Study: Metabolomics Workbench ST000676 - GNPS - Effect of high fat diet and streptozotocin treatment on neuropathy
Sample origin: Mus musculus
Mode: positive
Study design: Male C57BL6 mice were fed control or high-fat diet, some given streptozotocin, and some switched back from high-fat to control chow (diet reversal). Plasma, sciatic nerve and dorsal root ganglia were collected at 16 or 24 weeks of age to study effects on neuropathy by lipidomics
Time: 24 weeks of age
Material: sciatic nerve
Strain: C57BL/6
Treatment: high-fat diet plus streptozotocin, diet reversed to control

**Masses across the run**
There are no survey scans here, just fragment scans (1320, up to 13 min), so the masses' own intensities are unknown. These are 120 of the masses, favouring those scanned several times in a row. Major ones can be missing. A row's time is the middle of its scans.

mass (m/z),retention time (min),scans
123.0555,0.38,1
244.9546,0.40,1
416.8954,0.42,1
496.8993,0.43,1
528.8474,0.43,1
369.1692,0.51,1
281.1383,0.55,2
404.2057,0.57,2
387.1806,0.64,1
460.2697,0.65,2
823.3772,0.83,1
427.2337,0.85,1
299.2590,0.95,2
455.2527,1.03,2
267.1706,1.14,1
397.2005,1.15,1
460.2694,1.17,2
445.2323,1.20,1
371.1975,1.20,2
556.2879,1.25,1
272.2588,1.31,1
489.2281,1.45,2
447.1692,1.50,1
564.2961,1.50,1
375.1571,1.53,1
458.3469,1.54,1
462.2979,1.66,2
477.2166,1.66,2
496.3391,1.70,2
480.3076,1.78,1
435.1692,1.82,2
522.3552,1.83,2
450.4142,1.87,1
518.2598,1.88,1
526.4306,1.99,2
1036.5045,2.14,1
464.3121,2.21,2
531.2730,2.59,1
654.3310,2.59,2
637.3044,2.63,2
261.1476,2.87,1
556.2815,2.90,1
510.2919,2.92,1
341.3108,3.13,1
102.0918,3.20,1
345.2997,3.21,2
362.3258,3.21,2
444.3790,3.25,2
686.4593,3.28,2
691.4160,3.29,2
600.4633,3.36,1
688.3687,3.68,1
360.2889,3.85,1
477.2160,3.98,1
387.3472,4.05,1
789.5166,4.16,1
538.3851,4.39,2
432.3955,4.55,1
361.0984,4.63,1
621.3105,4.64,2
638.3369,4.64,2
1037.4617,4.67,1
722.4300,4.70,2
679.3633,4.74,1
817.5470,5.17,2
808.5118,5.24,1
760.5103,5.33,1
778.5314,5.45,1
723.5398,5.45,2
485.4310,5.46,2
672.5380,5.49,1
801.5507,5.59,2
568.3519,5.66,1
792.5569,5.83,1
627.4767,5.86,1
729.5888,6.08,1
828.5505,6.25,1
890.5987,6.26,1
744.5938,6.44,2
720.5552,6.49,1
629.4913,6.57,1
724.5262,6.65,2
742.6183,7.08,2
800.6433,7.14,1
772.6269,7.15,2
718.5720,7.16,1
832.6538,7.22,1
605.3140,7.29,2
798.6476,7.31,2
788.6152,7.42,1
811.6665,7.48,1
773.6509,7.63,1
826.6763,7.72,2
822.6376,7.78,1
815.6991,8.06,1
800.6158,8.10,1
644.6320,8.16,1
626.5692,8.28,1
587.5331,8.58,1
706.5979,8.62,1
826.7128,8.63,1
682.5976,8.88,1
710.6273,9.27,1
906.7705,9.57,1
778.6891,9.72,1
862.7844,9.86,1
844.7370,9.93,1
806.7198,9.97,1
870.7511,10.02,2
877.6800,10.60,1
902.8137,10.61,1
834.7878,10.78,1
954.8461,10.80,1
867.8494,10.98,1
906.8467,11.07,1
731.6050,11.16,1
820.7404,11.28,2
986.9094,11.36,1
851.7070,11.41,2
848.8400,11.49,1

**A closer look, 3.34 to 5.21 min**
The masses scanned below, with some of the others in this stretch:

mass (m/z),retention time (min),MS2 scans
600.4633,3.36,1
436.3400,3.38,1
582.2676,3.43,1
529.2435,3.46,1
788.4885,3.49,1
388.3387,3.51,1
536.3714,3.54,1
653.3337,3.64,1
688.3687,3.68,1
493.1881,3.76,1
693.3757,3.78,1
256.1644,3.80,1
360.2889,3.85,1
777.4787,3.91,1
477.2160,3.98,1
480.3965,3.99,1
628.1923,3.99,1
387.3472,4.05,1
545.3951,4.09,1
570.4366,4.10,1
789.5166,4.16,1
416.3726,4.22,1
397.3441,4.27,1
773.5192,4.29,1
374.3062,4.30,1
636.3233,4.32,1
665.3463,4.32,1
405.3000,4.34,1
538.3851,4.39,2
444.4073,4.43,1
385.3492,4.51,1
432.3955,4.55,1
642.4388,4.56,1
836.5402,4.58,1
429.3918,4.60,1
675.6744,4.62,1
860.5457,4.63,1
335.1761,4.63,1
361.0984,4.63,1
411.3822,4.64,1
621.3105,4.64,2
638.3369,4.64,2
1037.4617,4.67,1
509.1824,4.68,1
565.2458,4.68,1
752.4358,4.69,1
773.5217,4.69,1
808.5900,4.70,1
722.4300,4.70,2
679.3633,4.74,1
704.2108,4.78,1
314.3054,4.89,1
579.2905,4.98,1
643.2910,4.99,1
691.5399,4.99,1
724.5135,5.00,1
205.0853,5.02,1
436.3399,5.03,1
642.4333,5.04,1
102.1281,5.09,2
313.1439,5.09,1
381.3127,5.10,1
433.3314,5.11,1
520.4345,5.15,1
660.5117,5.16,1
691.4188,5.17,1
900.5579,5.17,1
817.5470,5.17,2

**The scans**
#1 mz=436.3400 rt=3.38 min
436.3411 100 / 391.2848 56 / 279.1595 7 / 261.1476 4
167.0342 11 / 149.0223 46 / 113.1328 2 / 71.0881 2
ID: Likely formula C26H42O4 ([M+NH4]+, ion C26H46NO4+). Class: Benzene and substituted derivatives.
Assigned peaks: 436.3411: precursor; 391.2848: C24H39O4+ (C2H7N lost); 279.1595: C16H23O4+; 167.0342: C8H7O4+; 149.0223: C8H5O3+

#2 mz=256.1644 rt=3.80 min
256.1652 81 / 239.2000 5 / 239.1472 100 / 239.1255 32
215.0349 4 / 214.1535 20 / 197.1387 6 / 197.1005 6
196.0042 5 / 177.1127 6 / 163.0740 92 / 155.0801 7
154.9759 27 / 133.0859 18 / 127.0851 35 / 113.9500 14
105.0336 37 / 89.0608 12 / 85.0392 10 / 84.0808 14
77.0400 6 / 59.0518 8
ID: Neutral losses: C2H2O to 214.1535. Low-mass fragments fit 89.0608 C4H9O2+, 85.0392 C3H5N2O+, 84.0808 C5H10N+.

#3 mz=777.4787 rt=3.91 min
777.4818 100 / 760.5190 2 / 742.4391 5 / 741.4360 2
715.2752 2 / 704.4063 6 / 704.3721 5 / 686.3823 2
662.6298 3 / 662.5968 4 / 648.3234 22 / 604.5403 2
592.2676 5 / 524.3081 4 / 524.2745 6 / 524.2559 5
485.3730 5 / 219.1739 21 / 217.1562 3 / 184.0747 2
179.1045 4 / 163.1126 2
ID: Neutral losses: H2O + NH3 to 742.4391. Low-mass fragments fit 163.1126 C11H15O+.

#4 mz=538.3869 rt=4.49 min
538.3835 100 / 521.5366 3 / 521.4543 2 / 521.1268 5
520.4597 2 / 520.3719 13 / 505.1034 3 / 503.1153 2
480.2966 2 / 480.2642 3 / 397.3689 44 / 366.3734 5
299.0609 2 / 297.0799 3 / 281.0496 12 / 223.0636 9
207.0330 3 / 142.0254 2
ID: lysophosphatidylethanolamine; LPE 22:0; C27H56NO7P; [M+H]+.
Assigned peaks: 538.3835: precursor; 397.3689: C25H49O3+; 366.3734: C24H48NO+; 142.0254: C2H9NO4P+

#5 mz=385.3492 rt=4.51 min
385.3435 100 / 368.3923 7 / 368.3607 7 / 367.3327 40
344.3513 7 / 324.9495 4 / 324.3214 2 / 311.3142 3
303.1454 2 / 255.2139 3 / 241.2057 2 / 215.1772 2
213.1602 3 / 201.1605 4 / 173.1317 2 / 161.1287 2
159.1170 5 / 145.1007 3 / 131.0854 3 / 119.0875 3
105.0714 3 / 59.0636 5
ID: Low-mass fragments fit 159.1170 C12H15+, 145.1007 C11H13+, 131.0854 C10H11+.

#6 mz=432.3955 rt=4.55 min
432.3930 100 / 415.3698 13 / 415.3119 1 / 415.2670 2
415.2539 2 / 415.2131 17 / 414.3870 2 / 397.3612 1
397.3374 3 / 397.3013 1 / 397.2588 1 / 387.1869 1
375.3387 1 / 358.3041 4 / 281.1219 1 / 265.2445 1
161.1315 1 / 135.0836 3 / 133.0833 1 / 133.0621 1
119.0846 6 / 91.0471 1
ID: Neutral losses: NH3 to 415.3698, H2O to 414.3870.

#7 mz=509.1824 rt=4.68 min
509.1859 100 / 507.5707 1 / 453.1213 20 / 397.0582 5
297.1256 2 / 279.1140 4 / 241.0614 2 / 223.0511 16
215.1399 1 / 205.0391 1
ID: Likely metal adduct ion.

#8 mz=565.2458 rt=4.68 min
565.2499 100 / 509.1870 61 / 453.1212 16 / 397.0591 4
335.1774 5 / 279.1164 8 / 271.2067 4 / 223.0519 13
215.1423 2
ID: Tentative composition C29H43O7P2+.
Assigned peaks: 565.2499: precursor; 509.1870: C25H35O7P2+ (C4H8 lost); 453.1212: C21H27O7P2+; 397.0591: C17H19O7P2+; 279.1164: C22H15+; 271.2067: C19H27O+; 223.0519: C11H12O3P+

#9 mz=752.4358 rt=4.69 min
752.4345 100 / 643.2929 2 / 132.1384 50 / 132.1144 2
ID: Candidate ion formulas, none certain: C43H62NO10+ 0.09. Low-mass fragments fit 132.1384 C7H18NO+.

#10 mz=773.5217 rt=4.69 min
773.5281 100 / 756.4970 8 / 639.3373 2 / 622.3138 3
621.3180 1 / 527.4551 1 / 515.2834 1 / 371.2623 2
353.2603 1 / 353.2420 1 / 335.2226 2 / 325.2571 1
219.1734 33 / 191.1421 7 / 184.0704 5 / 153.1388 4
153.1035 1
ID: Neutral losses: NH3 to 756.4970. Low-mass fragments fit 153.1388 C9H17N2+.

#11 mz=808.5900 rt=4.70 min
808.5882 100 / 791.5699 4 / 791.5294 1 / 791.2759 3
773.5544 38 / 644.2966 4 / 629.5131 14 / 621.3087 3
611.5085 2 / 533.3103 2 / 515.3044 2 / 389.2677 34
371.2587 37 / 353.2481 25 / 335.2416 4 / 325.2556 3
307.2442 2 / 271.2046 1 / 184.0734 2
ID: Tentative composition C46H82NO10+.
Assigned peaks: 808.5882: precursor; 791.5699: C46H79O10+ (NH3 lost); 773.5544: C46H77O9+ (H2O + NH3 lost); 629.5131: C40H69O5+; 389.2677: C24H37O4+; 371.2587: C24H35O3+; 353.2481: C24H33O2+; 335.2416: C17H35O6+

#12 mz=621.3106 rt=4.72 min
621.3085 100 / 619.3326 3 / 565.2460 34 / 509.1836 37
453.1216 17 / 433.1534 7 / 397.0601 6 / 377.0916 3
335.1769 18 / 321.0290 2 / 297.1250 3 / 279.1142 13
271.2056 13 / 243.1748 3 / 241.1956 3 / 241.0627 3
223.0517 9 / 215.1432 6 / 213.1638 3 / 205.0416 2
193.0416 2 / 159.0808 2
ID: Likely formula C33H50O7P2 ([M+H]+, ion C33H51O7P2+). Class: Benzene and substituted derivatives.
Assigned peaks: 621.3085: precursor; 565.2460: C29H43O7P2+ (C4H8 lost); 509.1836: C25H35O7P2+; 453.1216: C21H27O7P2+; 433.1534: C19H31O7P2+; 397.0601: C17H19O7P2+; 377.0916: C15H23O7P2+; 297.1250: C15H22O4P+; 279.1142: C15H20O3P+; 271.2056: C19H27O+; 243.1748: C17H23O+; 241.1956: C18H25+; 241.0627: C11H14O4P+; 223.0517: C11H12O3P+; 215.1432: C15H19O+; 213.1638: C16H21+; 159.0808: C11H11O+

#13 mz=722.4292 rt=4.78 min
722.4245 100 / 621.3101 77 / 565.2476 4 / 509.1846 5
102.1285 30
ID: Candidate ion formulas, none certain: C35H64NO14+ 0.24. Low-mass fragments fit 102.1285 C6H16N+.

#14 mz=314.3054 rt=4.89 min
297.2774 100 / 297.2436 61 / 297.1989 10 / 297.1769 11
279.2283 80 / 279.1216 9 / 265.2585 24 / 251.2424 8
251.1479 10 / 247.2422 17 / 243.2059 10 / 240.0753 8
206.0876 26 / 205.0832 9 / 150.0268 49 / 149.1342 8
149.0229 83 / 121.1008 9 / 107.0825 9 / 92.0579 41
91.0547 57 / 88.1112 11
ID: The ion is C19H40NO2+.

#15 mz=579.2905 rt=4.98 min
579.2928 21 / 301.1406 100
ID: The ion is C32H44NaO8+. This scan alone may not settle the call.
Assigned peaks: 579.2928: precursor; 301.1406: C16H22NaO4+

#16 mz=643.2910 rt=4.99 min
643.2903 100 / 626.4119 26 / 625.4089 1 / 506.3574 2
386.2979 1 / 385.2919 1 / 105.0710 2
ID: The ion is C33H50NaO7P2+. Another ion of the same compound would help confirm this.

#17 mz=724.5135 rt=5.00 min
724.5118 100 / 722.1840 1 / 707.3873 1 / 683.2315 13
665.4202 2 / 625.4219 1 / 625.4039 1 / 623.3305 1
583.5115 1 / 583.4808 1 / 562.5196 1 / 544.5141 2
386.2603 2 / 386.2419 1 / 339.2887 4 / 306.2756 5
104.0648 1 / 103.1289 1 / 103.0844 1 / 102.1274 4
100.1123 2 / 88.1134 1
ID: Low-mass fragments fit 102.1274 C6H16N+, 100.1123 C6H14N+.

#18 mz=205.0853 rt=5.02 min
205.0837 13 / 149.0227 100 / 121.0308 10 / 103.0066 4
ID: [M+H-H2O]+ of C12H14O4, probably Monobutyl phthalate, CCCCOC(=O)c1ccccc1C(=O)O. Class: Benzene and substituted derivatives. This scan alone may not settle the call.
Chance of each structure for C12H14O4 [M+H-H2O]+: 74% Monobutyl phthalate, CCCCOC(=O)c1ccccc1C(=O)O; 26% not listed
Assigned peaks: 205.0837: precursor; 149.0227: C8H5O3+ (C4H8 lost)

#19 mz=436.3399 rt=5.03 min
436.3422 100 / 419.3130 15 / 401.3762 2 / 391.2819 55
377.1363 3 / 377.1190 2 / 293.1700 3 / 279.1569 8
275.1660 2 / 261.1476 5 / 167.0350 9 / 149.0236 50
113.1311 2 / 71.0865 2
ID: Likely formula C26H42O4 ([M+NH4]+, ion C26H46NO4+). Class: Benzene and substituted derivatives.
Assigned peaks: 436.3422: precursor; 419.3130: C26H43O4+ (NH3 lost); 391.2819: C24H39O4+ (C2H7N lost); 167.0350: C8H7O4+; 149.0236: C8H5O3+

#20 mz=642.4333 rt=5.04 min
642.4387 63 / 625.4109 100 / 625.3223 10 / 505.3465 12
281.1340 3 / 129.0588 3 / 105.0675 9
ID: Tentative composition C37H61N3O4P+. This scan alone may not settle the call.
Assigned peaks: 642.4387: precursor; 625.4109: C37H58N2O4P+ (NH3 lost)

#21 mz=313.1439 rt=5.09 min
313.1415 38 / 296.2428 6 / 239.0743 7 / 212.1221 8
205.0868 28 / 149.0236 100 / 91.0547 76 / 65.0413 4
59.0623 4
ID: Likely Benzyl butyl phthalate, CCCCOC(=O)c1ccccc1C(=O)OCc1ccccc1 or a close isomer (C19H20O4, [M+H]+). This scan alone may not settle the call.
Assigned peaks: 313.1415: precursor; 205.0868: C12H13O3+; 149.0236: C8H5O3+; 91.0547: C7H7+

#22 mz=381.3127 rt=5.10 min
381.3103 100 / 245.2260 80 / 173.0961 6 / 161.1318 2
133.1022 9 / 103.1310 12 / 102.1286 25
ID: Candidate ion formulas, none certain: C22H41N2O3+ 0.12. Low-mass fragments fit 133.1022 C10H13+, 102.1286 C6H16N+.

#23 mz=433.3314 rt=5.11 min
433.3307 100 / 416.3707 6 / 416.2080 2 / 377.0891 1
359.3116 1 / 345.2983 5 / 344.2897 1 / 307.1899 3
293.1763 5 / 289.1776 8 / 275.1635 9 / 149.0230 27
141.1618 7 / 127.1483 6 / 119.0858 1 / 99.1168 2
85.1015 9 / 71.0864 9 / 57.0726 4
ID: Likely formula C27H44O4 ([M+H]+, ion C27H45O4+). Class: Benzene and substituted derivatives.
Assigned peaks: 433.3307: precursor; 345.2983: C20H41O4+ (C7H4 lost); 307.1899: C18H27O4+; 293.1763: C17H25O4+; 289.1776: C18H25O3+; 275.1635: C17H23O3+; 149.0230: C8H5O3+; 127.1483: C9H19+; 99.1168: C7H15+; 85.1015: C6H13+; 71.0864: C5H11+

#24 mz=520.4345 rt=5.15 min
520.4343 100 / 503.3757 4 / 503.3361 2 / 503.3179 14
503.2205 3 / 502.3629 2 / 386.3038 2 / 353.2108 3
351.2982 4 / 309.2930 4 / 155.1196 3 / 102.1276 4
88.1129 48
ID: Candidate ion formulas, none certain: C32H58NO4+ 0.23. Low-mass fragments fit 102.1276 C6H16N+, 88.1129 C5H14N+.

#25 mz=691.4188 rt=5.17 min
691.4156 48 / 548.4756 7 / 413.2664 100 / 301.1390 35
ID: Tentative composition C40H60NaO8+.
Assigned peaks: 691.4156: precursor; 301.1390: C16H22NaO4+

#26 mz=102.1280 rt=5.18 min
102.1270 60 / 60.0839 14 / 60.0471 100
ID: Tentative composition C6H16N+. Much of the strong signal is not assigned to this ion.

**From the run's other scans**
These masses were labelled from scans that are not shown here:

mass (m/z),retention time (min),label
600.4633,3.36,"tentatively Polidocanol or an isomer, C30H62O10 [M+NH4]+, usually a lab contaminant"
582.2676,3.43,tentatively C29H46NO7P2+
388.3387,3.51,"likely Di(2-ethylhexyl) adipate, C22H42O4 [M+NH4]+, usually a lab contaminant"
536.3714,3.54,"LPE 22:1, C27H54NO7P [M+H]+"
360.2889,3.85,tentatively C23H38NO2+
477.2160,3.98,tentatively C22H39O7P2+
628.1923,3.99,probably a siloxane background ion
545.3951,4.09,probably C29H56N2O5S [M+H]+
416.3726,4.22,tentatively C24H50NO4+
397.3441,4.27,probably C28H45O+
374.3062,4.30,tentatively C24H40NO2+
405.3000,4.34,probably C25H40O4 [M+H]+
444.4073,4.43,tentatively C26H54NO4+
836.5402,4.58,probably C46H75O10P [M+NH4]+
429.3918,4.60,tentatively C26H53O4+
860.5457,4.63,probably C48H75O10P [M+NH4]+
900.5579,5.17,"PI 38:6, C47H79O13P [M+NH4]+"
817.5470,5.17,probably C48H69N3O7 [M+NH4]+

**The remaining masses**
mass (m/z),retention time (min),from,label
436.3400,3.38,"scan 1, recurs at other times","probably C26H42O4 [M+NH4]+ (perhaps background, or a peak's tail)"
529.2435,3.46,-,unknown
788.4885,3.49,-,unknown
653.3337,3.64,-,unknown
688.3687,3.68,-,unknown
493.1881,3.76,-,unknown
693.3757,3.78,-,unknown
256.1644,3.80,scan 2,unknown
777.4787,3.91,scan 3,unknown
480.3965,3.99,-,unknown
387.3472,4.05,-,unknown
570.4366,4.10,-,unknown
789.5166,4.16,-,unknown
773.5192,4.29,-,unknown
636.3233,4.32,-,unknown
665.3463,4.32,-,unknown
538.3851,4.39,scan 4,"LPE 22:0, C27H56NO7P [M+H]+"
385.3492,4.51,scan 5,unknown
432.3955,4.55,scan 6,unknown
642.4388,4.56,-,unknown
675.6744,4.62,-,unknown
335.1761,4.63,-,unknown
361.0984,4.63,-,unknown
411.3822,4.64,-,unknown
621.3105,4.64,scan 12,probably C33H50O7P2 [M+H]+
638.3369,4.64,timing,probably [M+NH4]+ of the molecule that gives 621.3105 (C33H50O7P2)
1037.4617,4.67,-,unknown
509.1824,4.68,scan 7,probably a metal adduct ion
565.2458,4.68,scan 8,tentatively C29H43O7P2+
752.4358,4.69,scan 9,unknown
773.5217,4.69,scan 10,unknown
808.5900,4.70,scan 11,tentatively C46H82NO10+
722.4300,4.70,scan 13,unknown
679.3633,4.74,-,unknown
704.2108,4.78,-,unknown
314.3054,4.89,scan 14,probably C19H40NO2+
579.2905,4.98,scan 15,probably C32H44NaO8+
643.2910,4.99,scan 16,probably C33H50NaO7P2+
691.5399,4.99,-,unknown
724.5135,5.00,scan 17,unknown
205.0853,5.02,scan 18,"likely Monobutyl phthalate, C12H14O4 [M+H-H2O]+, usually a lab contaminant"
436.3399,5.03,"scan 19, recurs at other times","probably C26H42O4 [M+NH4]+ (perhaps background, or a peak's tail)"
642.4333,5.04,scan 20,tentatively C37H61N3O4P+
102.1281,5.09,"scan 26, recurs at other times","tentatively C6H16N+ (the spectrum may be mixed) (perhaps background, or a peak's tail)"
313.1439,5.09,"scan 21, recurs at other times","likely Benzyl butyl phthalate or an isomer, C19H20O4 [M+H]+, usually a lab contaminant (perhaps background, or a peak's tail)"
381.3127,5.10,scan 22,unknown
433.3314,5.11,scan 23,probably C27H44O4 [M+H]+
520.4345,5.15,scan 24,unknown
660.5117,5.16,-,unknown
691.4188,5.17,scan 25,tentatively C40H60NaO8+

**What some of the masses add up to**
- At 4.64 min, 2 masses probably come from one molecule, C33H50O7P2: 621.3105 [M+H]+ and 638.3369 [M+NH4]+.